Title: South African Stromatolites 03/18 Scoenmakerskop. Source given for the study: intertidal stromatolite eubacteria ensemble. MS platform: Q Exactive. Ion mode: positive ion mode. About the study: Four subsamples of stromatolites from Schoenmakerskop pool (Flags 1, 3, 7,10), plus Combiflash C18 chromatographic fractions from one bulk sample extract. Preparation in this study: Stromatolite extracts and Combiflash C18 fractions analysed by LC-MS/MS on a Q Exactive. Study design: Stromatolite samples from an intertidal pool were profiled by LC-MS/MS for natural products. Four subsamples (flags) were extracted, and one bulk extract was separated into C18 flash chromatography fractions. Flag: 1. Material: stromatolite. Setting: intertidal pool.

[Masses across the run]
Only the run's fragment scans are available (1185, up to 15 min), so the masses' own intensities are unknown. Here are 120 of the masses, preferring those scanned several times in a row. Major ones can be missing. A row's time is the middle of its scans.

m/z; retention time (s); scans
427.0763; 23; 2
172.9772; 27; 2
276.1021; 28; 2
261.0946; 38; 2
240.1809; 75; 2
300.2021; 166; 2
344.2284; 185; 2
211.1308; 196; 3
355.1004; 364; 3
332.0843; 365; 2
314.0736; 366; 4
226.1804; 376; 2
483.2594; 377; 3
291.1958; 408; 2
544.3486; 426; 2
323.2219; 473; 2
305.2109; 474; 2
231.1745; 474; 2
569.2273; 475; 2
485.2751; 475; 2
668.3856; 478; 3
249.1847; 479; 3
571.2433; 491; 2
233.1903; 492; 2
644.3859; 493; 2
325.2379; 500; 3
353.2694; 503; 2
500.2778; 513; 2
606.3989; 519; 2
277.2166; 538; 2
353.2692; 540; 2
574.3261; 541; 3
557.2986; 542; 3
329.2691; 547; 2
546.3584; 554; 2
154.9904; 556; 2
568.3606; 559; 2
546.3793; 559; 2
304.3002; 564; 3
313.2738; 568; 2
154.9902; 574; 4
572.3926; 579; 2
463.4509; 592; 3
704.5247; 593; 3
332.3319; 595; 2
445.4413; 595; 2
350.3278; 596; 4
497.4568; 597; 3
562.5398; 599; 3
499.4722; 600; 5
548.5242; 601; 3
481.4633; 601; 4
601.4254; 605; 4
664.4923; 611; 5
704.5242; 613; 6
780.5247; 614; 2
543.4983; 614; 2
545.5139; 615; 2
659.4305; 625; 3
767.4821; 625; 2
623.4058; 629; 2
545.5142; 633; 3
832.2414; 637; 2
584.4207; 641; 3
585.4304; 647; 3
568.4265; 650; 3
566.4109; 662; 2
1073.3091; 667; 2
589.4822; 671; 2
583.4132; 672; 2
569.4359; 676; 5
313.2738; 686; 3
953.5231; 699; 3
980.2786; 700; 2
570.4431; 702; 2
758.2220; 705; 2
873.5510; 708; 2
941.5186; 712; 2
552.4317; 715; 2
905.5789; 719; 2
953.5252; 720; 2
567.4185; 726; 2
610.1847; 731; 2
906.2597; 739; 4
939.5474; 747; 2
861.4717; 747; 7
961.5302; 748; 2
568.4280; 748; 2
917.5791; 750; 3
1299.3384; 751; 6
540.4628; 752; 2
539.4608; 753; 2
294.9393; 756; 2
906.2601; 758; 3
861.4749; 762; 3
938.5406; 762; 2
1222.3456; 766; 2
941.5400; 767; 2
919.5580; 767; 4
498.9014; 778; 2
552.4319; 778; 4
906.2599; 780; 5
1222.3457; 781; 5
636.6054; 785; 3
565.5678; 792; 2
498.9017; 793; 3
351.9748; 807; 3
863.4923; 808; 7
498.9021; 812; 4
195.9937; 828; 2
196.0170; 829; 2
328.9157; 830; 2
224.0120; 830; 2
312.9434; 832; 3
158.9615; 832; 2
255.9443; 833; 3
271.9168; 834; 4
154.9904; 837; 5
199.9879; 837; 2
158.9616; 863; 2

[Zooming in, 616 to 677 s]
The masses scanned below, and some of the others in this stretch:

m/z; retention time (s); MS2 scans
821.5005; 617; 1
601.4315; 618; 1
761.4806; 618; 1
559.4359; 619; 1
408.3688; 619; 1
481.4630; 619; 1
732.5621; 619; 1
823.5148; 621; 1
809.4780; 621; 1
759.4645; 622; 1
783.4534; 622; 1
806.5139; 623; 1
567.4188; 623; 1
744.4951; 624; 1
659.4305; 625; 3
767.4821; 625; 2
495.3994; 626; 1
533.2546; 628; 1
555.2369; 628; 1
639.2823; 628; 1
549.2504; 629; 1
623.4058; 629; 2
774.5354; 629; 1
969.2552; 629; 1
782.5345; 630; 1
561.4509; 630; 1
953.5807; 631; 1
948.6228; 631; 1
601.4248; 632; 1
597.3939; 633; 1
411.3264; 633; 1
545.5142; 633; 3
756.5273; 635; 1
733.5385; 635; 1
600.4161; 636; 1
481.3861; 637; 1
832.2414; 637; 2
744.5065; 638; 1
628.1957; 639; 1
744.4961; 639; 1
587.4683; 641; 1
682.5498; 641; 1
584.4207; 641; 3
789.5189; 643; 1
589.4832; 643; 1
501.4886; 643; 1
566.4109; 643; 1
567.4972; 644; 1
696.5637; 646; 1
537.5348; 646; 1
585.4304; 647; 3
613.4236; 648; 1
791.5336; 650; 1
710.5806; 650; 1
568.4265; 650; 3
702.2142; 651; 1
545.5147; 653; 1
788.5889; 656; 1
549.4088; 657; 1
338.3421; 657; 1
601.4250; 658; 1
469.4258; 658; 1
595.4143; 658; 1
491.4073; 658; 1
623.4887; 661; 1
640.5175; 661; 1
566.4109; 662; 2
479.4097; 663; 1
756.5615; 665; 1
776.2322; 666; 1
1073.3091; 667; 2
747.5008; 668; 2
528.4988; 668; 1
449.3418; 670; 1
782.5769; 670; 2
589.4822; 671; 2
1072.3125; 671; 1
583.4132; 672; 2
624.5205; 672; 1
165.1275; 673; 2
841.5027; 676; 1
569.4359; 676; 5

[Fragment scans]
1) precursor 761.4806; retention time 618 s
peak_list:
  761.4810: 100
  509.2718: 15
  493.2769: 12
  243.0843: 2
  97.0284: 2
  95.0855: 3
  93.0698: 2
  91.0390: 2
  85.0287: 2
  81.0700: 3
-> Low-mass fragments fit 97.0284 C5H5O2+, 95.0855 C7H11+, 93.0698 C7H9+, 91.0390 C3H7O3+, 85.0287 C4H5O2+, 81.0700 C6H9+.

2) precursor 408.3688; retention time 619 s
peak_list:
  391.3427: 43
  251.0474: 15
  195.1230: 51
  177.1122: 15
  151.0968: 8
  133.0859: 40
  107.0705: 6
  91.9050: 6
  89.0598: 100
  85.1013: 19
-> [M+NH4]+ of C22H46O5; a weak lead is 2-[2-[2-(2-tetradecoxyethoxy)ethoxy]ethoxy]ethanol, CCCCCCCCCCCCCCOCCOCCOCCOCCO or something close to it. Estimated probability 0.68. Class: Organooxygen compounds.
Assigned peaks:
- 391.3427: C22H47O5+ (NH3 lost)
- 195.1230: C8H19O5+
- 151.0968: C6H15O4+
- 107.0705: C4H11O3+
- 85.1013: C6H13+

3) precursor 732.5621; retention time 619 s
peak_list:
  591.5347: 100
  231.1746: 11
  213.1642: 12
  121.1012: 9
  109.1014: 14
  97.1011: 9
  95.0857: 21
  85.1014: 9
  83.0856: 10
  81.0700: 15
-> Tentative formulas, best first: C40H78NO10+, score 0.85. Under C40H78NO10+: fragment formulas: 591.5347 C38H71O4+, 231.1746 C16H23O+, 213.1642 C16H21+, 121.1012 C9H13+, 109.1014 C8H13+, 97.1011 C7H13+, 95.0857 C7H11+, 85.1014 C6H13+, 83.0856 C6H11+, 81.0700 C6H9+.

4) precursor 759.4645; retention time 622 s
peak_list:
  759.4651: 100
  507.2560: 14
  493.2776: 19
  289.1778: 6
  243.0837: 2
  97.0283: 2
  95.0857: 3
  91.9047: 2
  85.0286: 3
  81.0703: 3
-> Tentative formulas, best first: C41H68NaO11+, score 0.14. Low-mass fragments fit 97.0283 C5H5O2+, 95.0857 C7H11+, 85.0286 C4H5O2+, 81.0703 C6H9+.

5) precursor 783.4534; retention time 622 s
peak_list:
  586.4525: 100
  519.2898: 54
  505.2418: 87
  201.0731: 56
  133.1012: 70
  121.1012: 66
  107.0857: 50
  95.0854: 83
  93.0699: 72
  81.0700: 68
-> Composition C41H67O14+; not identified further. Estimated probability 0.94.
Assigned peaks:
- 505.2418: C27H37O9+
- 133.1012: C10H13+
- 121.1012: C9H13+
- 107.0857: C8H11+
- 95.0854: C7H11+
- 93.0699: C7H9+
- 81.0700: C6H9+

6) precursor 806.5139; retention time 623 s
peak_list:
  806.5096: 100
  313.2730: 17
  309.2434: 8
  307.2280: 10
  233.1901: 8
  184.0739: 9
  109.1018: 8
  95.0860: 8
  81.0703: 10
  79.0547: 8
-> Low-mass fragments fit 109.1018 C8H13+, 95.0860 C7H11+, 81.0703 C6H9+, 79.0547 C6H7+.

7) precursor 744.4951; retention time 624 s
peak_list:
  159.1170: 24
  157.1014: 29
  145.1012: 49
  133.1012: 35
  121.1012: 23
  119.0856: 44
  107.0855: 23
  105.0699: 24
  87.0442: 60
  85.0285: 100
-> Tentative formulas, best first: C43H71NO7P+, score 0.13. Low-mass fragments fit 159.1170 C12H15+, 157.1014 C12H13+, 145.1012 C11H13+, 133.1012 C10H13+, 121.1012 C9H13+, 119.0856 C9H11+, 107.0855 C8H11+, 105.0699 C8H9+, 87.0442 C4H7O2+, 85.0285 C4H5O2+.

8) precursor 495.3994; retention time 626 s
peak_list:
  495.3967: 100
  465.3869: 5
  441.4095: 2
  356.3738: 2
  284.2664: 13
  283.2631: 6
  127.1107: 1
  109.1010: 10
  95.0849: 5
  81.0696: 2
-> Low-mass fragments fit 109.1010 C8H13+, 81.0696 C6H9+.

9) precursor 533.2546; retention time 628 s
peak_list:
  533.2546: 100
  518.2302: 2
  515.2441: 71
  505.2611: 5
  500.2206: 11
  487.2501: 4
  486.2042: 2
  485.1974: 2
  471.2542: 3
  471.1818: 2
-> Ion C33H33N4O3+, likely [M+H]+ of C33H32N4O3; structure open. Estimated probability 0.81. Class: Tetrapyrroles and derivatives.
Assigned peaks:
- 533.2546: C33H33N4O3+ (precursor)
- 515.2441: C33H31N4O2+ (H2O lost)
- 505.2611: C32H33N4O2+ (CO lost)
- 500.2206: C32H28N4O2+•
- 487.2501: C32H31N4O+ (CH2O2 lost)
- 471.2542: C32H31N4+ (CH2O3 lost)

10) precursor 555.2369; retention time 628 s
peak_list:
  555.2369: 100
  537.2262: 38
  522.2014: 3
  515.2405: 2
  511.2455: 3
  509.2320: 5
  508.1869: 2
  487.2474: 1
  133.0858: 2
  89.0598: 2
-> Comes out with scan 9, and together they fit one molecule, C33H32N4O3, as [M+H]+ there and [M+Na]+ here. That would make the ion C33H32N4NaO3+.
Assigned peaks:
- 555.2369: C33H32N4NaO3+ (precursor)
- 537.2262: C33H30N4NaO2+ (H2O lost)
- 511.2455: C32H32N4NaO+ (CO2 lost)
- 509.2320: C32H30N4NaO+ (CH2O2 lost)

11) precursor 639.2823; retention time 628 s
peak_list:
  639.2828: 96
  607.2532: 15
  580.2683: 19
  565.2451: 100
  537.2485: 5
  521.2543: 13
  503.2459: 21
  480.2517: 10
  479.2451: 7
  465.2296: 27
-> Best ion formula, uncertain: C36H39N4O7+. Estimated probability 0.61.
Assigned peaks:
- 639.2828: C36H39N4O7+ (precursor)
- 565.2451: C33H33N4O5+ (C3H6O2 lost)
- 537.2485: C32H33N4O4+
- 465.2296: C29H29N4O2+

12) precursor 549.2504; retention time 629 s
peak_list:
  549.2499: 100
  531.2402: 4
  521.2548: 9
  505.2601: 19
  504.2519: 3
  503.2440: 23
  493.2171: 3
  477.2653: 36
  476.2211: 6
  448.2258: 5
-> Best ion formula, uncertain: C33H33N4O4+. Estimated probability 0.58.
Assigned peaks:
- 549.2499: C33H33N4O4+ (precursor)
- 531.2402: C33H31N4O3+ (H2O lost)
- 521.2548: C32H33N4O3+ (CO lost)
- 505.2601: C32H33N4O2+ (CO2 lost)
- 503.2440: C32H31N4O2+ (CH2O2 lost)
- 477.2653: C31H33N4O+ (C2O3 lost)
- 448.2258: C29H28N4O+•
Candidates for C33H32N4O4 [M+H]+, with the chance of each:
- C=Cc1c(C)c2cc3nc4c5c6[nH]c(cc7nc(cc1[nH]2)C(C)=C7CC)c(C)c6C(=O)OC5(O)C(=O)CCC4C3C: 0.09
- C=CC1=C(C)c2cc3[nH]c(c4c5[nH]c(cc6nc(cc1n2)C(C)=C6CC)c(C)c5C(=O)OC4=O)C(CCC=O)C3C (in silico): 0.05
- something else: 0.86

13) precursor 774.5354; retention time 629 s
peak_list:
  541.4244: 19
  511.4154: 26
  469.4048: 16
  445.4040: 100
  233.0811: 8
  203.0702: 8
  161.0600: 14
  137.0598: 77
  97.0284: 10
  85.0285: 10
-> Low-mass fragments fit 97.0284 C5H5O2+, 85.0285 C4H5O2+.

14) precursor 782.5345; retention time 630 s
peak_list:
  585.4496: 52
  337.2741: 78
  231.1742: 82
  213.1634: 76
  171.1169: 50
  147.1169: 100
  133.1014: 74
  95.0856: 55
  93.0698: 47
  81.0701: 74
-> Best ion formula, uncertain: C43H77NO9P+. Estimated probability 0.53.
Assigned peaks:
- 585.4496: C30H66O8P+
- 337.2741: C21H37O3+
- 231.1742: C16H23O+
- 213.1634: C16H21+
- 171.1169: C13H15+
- 147.1169: C11H15+
- 133.1014: C10H13+
- 95.0856: C7H11+
- 93.0698: C7H9+
- 81.0701: C6H9+

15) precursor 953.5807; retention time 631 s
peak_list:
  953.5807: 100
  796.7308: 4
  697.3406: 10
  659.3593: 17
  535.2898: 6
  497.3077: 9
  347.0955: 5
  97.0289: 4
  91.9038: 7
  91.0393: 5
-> Low-mass fragments fit 97.0289 C5H5O2+, 91.0393 C3H7O3+.

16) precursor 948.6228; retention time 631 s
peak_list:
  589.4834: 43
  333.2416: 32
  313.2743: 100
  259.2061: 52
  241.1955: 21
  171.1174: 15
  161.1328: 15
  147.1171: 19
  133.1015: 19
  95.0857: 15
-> Low-mass fragments fit 171.1174 C13H15+, 161.1328 C12H17+, 147.1171 C11H15+, 133.1015 C10H13+, 95.0857 C7H11+.

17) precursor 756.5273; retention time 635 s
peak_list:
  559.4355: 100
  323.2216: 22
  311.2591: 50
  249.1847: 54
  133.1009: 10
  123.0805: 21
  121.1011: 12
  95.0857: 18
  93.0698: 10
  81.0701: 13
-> Best ion formula, uncertain: C39H75NNaO11+. Another ion of the same compound would help confirm this. Estimated probability 0.51.
Assigned peaks:
- 559.4355: C33H60NaO5+
- 323.2216: C19H31O4+
- 311.2591: C19H35O3+
- 249.1847: C16H25O2+
- 133.1009: C10H13+
- 123.0805: C8H11O+
- 121.1011: C9H13+
- 95.0857: C7H11+
- 93.0698: C7H9+
- 81.0701: C6H9+

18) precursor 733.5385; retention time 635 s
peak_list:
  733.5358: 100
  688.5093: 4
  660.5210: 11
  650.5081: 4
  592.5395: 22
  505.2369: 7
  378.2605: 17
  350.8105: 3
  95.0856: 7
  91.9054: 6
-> Composition C42H78KO7+; not identified further. Another ion of the same compound would help confirm this.

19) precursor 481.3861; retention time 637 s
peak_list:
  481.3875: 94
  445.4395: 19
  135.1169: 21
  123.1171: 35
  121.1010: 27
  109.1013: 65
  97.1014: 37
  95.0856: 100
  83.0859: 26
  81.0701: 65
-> Ion C27H54NaO5+, likely [M+Na]+ of C27H54O5; structure open. Another ion of the same compound would help confirm this. Estimated probability 0.85.
Assigned peaks:
- 481.3875: C27H54NaO5+ (precursor)
- 135.1169: C10H15+
- 123.1171: C9H15+
- 121.1010: C9H13+
- 109.1013: C8H13+
- 97.1014: C7H13+
- 95.0856: C7H11+
- 83.0859: C6H11+
- 81.0701: C6H9+

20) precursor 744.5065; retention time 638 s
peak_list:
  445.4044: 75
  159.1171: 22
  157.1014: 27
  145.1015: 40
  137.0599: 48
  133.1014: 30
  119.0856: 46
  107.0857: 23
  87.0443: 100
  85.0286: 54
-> Tentative formulas, best first: C43H70NO9+, score 0.40. Low-mass fragments fit 159.1171 C12H15+, 157.1014 C12H13+, 145.1015 C11H13+, 133.1014 C10H13+, 119.0856 C9H11+, 107.0857 C8H11+, 87.0443 C4H7O2+, 85.0286 C4H5O2+.

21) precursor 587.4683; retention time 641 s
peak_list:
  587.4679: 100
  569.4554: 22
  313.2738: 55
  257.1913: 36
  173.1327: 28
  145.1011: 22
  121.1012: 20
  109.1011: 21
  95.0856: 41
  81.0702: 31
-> Low-mass fragments fit 173.1327 C13H17+, 145.1011 C11H13+, 121.1012 C9H13+, 109.1011 C8H13+, 95.0856 C7H11+, 81.0702 C6H9+.

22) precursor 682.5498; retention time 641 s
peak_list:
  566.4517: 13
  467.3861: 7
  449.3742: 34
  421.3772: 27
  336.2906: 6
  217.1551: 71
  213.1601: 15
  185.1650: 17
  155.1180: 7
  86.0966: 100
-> Ion C37H72N5O6+, likely [M+NH4]+ of C37H68N4O6; structure open. Estimated probability 0.76.
Assigned peaks:
- 566.4517: C32H60N3O5+
- 467.3861: C27H51N2O4+
- 449.3742: C27H49N2O3+
- 421.3772: C24H47N5O+•
- 336.2906: C21H38NO2+
- 217.1551: C10H21N2O3+
- 213.1601: C11H21N2O2+
- 185.1650: C10H21N2O+
- 155.1180: C8H15N2O+
- 86.0966: C5H12N+

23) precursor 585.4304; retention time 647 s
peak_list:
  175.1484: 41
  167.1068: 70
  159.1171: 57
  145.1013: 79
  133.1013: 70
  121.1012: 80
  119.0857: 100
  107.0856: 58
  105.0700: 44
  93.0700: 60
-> Tentative: Antheraxanthin (C40H56O3, [M+H]+), C(C)(C=CC12OC1(C)CC(O)CC2(C)C)=CC=CC(C)=CC=CC=C(C)C=CC=C(C)C=CC1=C(C)CC(O)CC1(C)C, or a close isomer. Class: Lipids and lipid-like molecules > Prenol lipids.
Assigned peaks:
- 175.1484: C13H19+
- 159.1171: C12H15+
- 145.1013: C11H13+
- 133.1013: C10H13+
- 121.1012: C9H13+
- 119.0857: C9H11+
- 107.0856: C8H11+
- 105.0700: C8H9+
- 93.0700: C7H9+

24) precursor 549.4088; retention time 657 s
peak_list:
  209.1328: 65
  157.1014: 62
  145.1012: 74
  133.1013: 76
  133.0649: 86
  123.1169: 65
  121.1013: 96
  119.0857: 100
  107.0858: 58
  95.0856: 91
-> Best ion formula, uncertain: C40H53O+. Estimated probability 0.76. Class: Prenol lipids.
Assigned peaks:
- 209.1328: C16H17+
- 157.1014: C12H13+
- 145.1012: C11H13+
- 133.1013: C10H13+
- 133.0649: C9H9O+
- 123.1169: C9H15+
- 121.1013: C9H13+
- 119.0857: C9H11+
- 107.0858: C8H11+
- 95.0856: C7H11+

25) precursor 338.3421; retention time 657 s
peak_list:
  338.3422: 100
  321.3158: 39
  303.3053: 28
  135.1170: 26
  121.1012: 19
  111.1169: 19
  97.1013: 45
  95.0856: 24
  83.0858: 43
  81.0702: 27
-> Ion C22H44NO+, likely [M+H]+ of C22H43NO; structure open. Estimated probability 0.96. Class: Fatty Acyls.
Assigned peaks:
- 338.3422: C22H44NO+ (precursor)
- 321.3158: C22H41O+ (NH3 lost)
- 303.3053: C22H39+ (H2O + NH3 lost)
- 135.1170: C10H15+
- 121.1012: C9H13+
- 111.1169: C8H15+
- 97.1013: C7H13+
- 95.0856: C7H11+
- 83.0858: C6H11+
- 81.0702: C6H9+

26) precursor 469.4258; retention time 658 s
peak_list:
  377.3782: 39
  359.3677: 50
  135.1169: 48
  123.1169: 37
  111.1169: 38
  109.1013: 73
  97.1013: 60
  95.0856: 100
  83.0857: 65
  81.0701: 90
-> [M+H]+ of MG 26:1, C29H56O4. Estimated probability 0.92.
Assigned peaks:
- 377.3782: C26H49O+ (C3H8O3 lost)
- 359.3677: C26H47+
- 135.1169: C10H15+
- 123.1169: C9H15+
- 111.1169: C8H15+
- 109.1013: C8H13+
- 97.1013: C7H13+
- 95.0856: C7H11+
- 83.0857: C6H11+
- 81.0701: C6H9+

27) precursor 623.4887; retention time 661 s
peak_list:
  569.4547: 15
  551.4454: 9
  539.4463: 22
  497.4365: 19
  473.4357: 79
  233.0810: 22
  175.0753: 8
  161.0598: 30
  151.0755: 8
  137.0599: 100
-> Ion C37H67O7+, likely [M+H]+ of C37H66O7; structure open. Estimated probability 0.75.
Assigned peaks:
- 551.4454: C37H59O3+
- 539.4463: C36H59O3+
- 497.4365: C34H57O2+
- 473.4357: C32H57O2+
- 233.0810: C13H13O4+
- 175.0753: C11H11O2+
- 161.0598: C10H9O2+
- 151.0755: C9H11O2+
- 137.0599: C8H9O2+

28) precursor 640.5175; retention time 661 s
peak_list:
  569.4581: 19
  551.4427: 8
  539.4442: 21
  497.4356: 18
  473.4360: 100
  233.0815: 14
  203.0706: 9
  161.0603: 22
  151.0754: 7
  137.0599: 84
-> Elutes with scan 27, and together they fit one molecule, C37H66O7, as [M+H]+ there and [M+NH4]+ here. So this ion is probably C37H70NO7+.
Assigned peaks:
- 569.4581: C37H61O4+
- 497.4356: C34H57O2+
- 473.4360: C32H57O2+
- 233.0815: C13H13O4+
- 203.0706: C12H11O3+
- 161.0603: C10H9O2+
- 151.0754: C9H11O2+
- 137.0599: C8H9O2+

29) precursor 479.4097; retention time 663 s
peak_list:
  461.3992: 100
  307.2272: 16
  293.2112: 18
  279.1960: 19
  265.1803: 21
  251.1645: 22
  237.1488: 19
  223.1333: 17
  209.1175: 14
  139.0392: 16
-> Composition C30H55O4+; not identified further. Estimated probability 1.00. Class: Fatty Acyls.
Assigned peaks:
- 461.3992: C30H53O3+ (H2O lost)
- 307.2272: C19H31O3+
- 293.2112: C18H29O3+
- 279.1960: C17H27O3+
- 265.1803: C16H25O3+
- 251.1645: C15H23O3+
- 237.1488: C14H21O3+
- 223.1333: C13H19O3+
- 209.1175: C12H17O3+
- 139.0392: C7H7O3+

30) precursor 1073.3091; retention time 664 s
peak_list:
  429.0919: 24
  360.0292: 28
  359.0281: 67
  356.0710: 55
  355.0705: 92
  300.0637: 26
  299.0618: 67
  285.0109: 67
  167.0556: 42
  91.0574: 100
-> Reads as siloxane background ion. Estimated probability 0.95.

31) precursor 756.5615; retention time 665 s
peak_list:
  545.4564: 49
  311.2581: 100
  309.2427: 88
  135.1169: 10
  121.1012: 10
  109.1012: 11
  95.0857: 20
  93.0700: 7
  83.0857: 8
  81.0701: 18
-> A weak lead: HexCer 34:0;O4, C40H79NO10, [M+Na]+. Another ion of the same compound would help confirm this. Estimated probability 0.62.
Assigned peaks:
- 545.4564: C33H62NaO4+
- 311.2581: C19H35O3+
- 309.2427: C19H33O3+
- 135.1169: C10H15+
- 121.1012: C9H13+
- 109.1012: C8H13+
- 95.0857: C7H11+
- 93.0700: C7H9+
- 83.0857: C6H11+
- 81.0701: C6H9+

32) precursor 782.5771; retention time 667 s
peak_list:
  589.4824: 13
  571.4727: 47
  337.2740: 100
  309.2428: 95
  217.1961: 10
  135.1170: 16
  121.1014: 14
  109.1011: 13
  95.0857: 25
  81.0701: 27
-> Low-mass fragments fit 135.1170 C10H15+, 121.1014 C9H13+, 109.1011 C8H13+, 95.0857 C7H11+, 81.0701 C6H9+.

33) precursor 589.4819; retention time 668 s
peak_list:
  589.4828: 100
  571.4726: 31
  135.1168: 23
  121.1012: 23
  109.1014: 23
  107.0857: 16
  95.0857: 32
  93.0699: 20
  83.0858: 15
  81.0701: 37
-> Composition C37H65O5+; not identified further. Estimated probability 0.95. Class: Glycerolipids.
Assigned peaks:
- 589.4828: C37H65O5+ (precursor)
- 571.4726: C37H63O4+ (H2O lost)
- 135.1168: C10H15+
- 121.1012: C9H13+
- 109.1014: C8H13+
- 107.0857: C8H11+
- 95.0857: C7H11+
- 93.0699: C7H9+
- 83.0858: C6H11+
- 81.0701: C6H9+

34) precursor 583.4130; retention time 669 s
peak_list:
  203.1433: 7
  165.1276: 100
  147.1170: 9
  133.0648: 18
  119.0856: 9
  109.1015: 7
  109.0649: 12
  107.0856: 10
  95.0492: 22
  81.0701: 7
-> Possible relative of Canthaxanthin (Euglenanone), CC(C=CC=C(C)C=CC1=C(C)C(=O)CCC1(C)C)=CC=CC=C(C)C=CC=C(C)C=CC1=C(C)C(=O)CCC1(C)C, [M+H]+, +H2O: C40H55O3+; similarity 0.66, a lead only. Tentative formulas, best first: C33H60O6P+, score 0.60; C40H55O3+, score 0.21. If right, neutral C33H59O6P, [M+H]+. Under C33H60O6P+: assigned ions: 203.1433 C14H19O+, 165.1276 C11H17O+, 147.1170 C11H15+, 133.0648 C9H9O+, 119.0856 C9H11+, 109.1015 C8H13+, 109.0649 C7H9O+, 107.0856 C8H11+, 95.0492 C6H7O+, 81.0701 C6H9+.

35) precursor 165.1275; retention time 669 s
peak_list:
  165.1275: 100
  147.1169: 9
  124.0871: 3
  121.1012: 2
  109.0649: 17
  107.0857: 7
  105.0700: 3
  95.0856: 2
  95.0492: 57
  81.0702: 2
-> Level 3: related to the [M+H]+ ion of Cashmeran, CC1C(C)(C)C2=C(C(=O)CCC2)C1(C)C, with -C3H6 (-42.0470 Da). So [M+H]+ of C11H16O. The link is tentative.
Assigned peaks:
- 165.1275: C11H17O+ (precursor)
- 147.1169: C11H15+ (H2O lost)
- 121.1012: C9H13+ (C2H4O lost)
- 109.0649: C7H9O+ (C4H8 lost)
- 107.0857: C8H11+ (C3H6O lost)
- 105.0700: C8H9+ (C3H8O lost)
- 95.0856: C7H11+ (C4H6O lost)
- 95.0492: C6H7O+ (C5H10 lost)
- 81.0702: C6H9+ (C5H8O lost)

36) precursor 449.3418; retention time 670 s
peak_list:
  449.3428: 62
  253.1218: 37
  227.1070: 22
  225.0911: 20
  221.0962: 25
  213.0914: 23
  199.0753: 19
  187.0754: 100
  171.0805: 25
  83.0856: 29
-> Ion C31H45O2+, likely [M+H]+ of C31H44O2; structure open. Estimated probability 0.70. Class: Prenol lipids.
Assigned peaks:
- 449.3428: C31H45O2+ (precursor)
- 253.1218: C17H17O2+
- 227.1070: C15H15O2+
- 225.0911: C15H13O2+
- 221.0962: C16H13O+
- 213.0914: C14H13O2+
- 199.0753: C13H11O2+
- 187.0754: C12H11O2+
- 171.0805: C12H11O+
- 83.0856: C6H11+

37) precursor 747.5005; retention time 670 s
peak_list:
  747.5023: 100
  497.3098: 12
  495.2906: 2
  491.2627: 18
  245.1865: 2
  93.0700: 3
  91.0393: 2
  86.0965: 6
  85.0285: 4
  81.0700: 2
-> Low-mass fragments fit 93.0700 C7H9+, 91.0393 C3H7O3+, 86.0965 C5H12N+, 85.0285 C4H5O2+, 81.0700 C6H9+. Commonly read as 86.0965 (leucine or isoleucine immonium), though other structures fit.

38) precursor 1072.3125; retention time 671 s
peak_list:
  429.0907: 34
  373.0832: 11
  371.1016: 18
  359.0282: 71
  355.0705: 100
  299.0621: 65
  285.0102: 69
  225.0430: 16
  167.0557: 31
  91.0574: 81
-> Reads as siloxane background ion. Estimated probability 0.95.

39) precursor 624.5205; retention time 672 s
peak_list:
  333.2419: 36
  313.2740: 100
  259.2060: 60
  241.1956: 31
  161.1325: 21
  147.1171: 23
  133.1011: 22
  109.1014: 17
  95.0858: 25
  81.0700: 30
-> Best ion formula, uncertain: C37H70NO6+.
Assigned peaks:
- 333.2419: C21H33O3+
- 313.2740: C19H37O3+
- 259.2060: C18H27O+
- 241.1956: C18H25+
- 161.1325: C12H17+
- 147.1171: C11H15+
- 133.1011: C10H13+
- 109.1014: C8H13+
- 95.0858: C7H11+
- 81.0700: C6H9+

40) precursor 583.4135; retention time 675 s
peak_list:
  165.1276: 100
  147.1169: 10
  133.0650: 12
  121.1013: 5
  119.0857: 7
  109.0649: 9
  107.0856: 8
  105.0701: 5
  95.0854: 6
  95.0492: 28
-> Tentative formulas, best first: C33H60O6P+, score 0.28; C40H55O3+, score 0.09. Low-mass fragments fit 165.1276 C11H17O+, 147.1169 C11H15+, 121.1013 C9H13+, 119.0857 C9H11+, 109.0649 C7H9O+, 107.0856 C8H11+, 95.0854 C7H11+, 95.0492 C6H7O+.

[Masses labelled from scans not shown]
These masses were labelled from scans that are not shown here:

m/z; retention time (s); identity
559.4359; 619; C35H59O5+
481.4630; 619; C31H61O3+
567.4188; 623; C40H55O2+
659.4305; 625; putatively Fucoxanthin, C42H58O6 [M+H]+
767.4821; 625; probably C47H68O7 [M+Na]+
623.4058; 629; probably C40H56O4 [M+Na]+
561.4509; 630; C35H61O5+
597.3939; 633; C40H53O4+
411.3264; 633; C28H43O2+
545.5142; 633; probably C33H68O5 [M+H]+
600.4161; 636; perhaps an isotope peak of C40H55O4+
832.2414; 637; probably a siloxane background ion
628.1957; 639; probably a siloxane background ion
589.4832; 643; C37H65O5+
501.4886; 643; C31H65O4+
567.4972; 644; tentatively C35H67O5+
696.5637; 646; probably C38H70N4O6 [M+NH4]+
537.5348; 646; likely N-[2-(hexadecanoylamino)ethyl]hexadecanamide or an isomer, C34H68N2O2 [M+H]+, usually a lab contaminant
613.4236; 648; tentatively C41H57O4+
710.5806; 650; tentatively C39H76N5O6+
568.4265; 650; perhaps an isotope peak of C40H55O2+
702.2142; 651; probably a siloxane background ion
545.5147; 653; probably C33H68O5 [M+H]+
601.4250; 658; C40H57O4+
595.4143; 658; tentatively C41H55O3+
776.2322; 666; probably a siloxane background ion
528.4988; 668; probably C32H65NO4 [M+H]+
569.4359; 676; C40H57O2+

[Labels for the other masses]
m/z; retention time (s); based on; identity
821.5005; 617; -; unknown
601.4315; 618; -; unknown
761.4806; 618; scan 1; unknown
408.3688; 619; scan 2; tentatively 2-[2-[2-(2-tetradecoxyethoxy)ethoxy]ethoxy]ethanol or an isomer, C22H46O5 [M+NH4]+, usually a lab contaminant
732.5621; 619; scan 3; unknown
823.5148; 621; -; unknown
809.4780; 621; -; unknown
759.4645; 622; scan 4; unknown
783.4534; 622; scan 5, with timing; C41H67O14+, though it may just be [M+K]+ of the molecule that gives 767.4821 (C47H68O7)
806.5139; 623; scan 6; unknown
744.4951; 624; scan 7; unknown
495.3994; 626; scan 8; unknown
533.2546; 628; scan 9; probably C33H32N4O3 [M+H]+
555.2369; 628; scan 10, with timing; probably [M+Na]+ of the molecule that gives 533.2546 (C33H32N4O3)
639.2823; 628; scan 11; tentatively C36H39N4O7+
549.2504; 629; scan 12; tentatively C33H33N4O4+
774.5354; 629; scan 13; unknown
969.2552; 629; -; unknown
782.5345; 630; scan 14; tentatively C43H77NO9P+
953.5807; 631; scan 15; unknown
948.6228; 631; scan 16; unknown
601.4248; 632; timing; probably [M+H]+ of the molecule that gives 623.4058 (C40H56O4)
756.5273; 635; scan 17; tentatively C39H75NNaO11+
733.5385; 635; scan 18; probably C42H78KO7+
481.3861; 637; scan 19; probably C27H54O5 [M+Na]+
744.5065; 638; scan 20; unknown
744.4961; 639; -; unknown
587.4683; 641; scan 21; unknown
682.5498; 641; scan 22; probably C37H68N4O6 [M+NH4]+
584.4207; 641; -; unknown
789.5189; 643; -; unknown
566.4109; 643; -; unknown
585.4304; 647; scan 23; tentatively Antheraxanthin or an isomer, C40H56O3 [M+H]+
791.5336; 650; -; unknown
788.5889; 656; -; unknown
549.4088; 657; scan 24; tentatively C40H53O+
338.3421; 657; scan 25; probably C22H43NO [M+H]+
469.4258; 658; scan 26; MG 26:1, C29H56O4 [M+H]+
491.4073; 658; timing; probably [M+Na]+ of the molecule that gives 469.4258 (MG 26:1)
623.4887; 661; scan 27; probably C37H66O7 [M+H]+
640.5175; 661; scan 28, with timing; probably [M+NH4]+ of the molecule that gives 623.4887 (C37H66O7)
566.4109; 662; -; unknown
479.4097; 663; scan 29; C30H55O4+
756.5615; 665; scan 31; tentatively HexCer 34:0;O4, C40H79NO10 [M+Na]+
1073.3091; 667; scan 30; probably a siloxane background ion
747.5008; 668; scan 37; unknown
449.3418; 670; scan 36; probably C31H44O2 [M+H]+
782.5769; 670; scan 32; unknown
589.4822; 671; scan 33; C37H65O5+
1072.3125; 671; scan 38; probably a siloxane background ion
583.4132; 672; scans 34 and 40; unknown
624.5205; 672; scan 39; tentatively C37H70NO6+
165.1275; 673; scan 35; probably C11H16O [M+H]+
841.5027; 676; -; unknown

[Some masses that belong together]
- At 628 s, 2 masses probably come from one molecule, C33H32N4O3: 533.2546 [M+H]+ and 555.2369 [M+Na]+.
- At 629 s, 2 masses probably come from one molecule, C40H56O4: 623.4058 [M+Na]+ and 601.4248 [M+H]+.
- At 658 s, 2 masses probably come from one molecule, MG 26:1 (C29H56O4): 469.4258 [M+H]+ and 491.4073 [M+Na]+.
- At 661 s, 2 masses probably come from one molecule, C37H66O7: 623.4887 [M+H]+ and 640.5175 [M+NH4]+.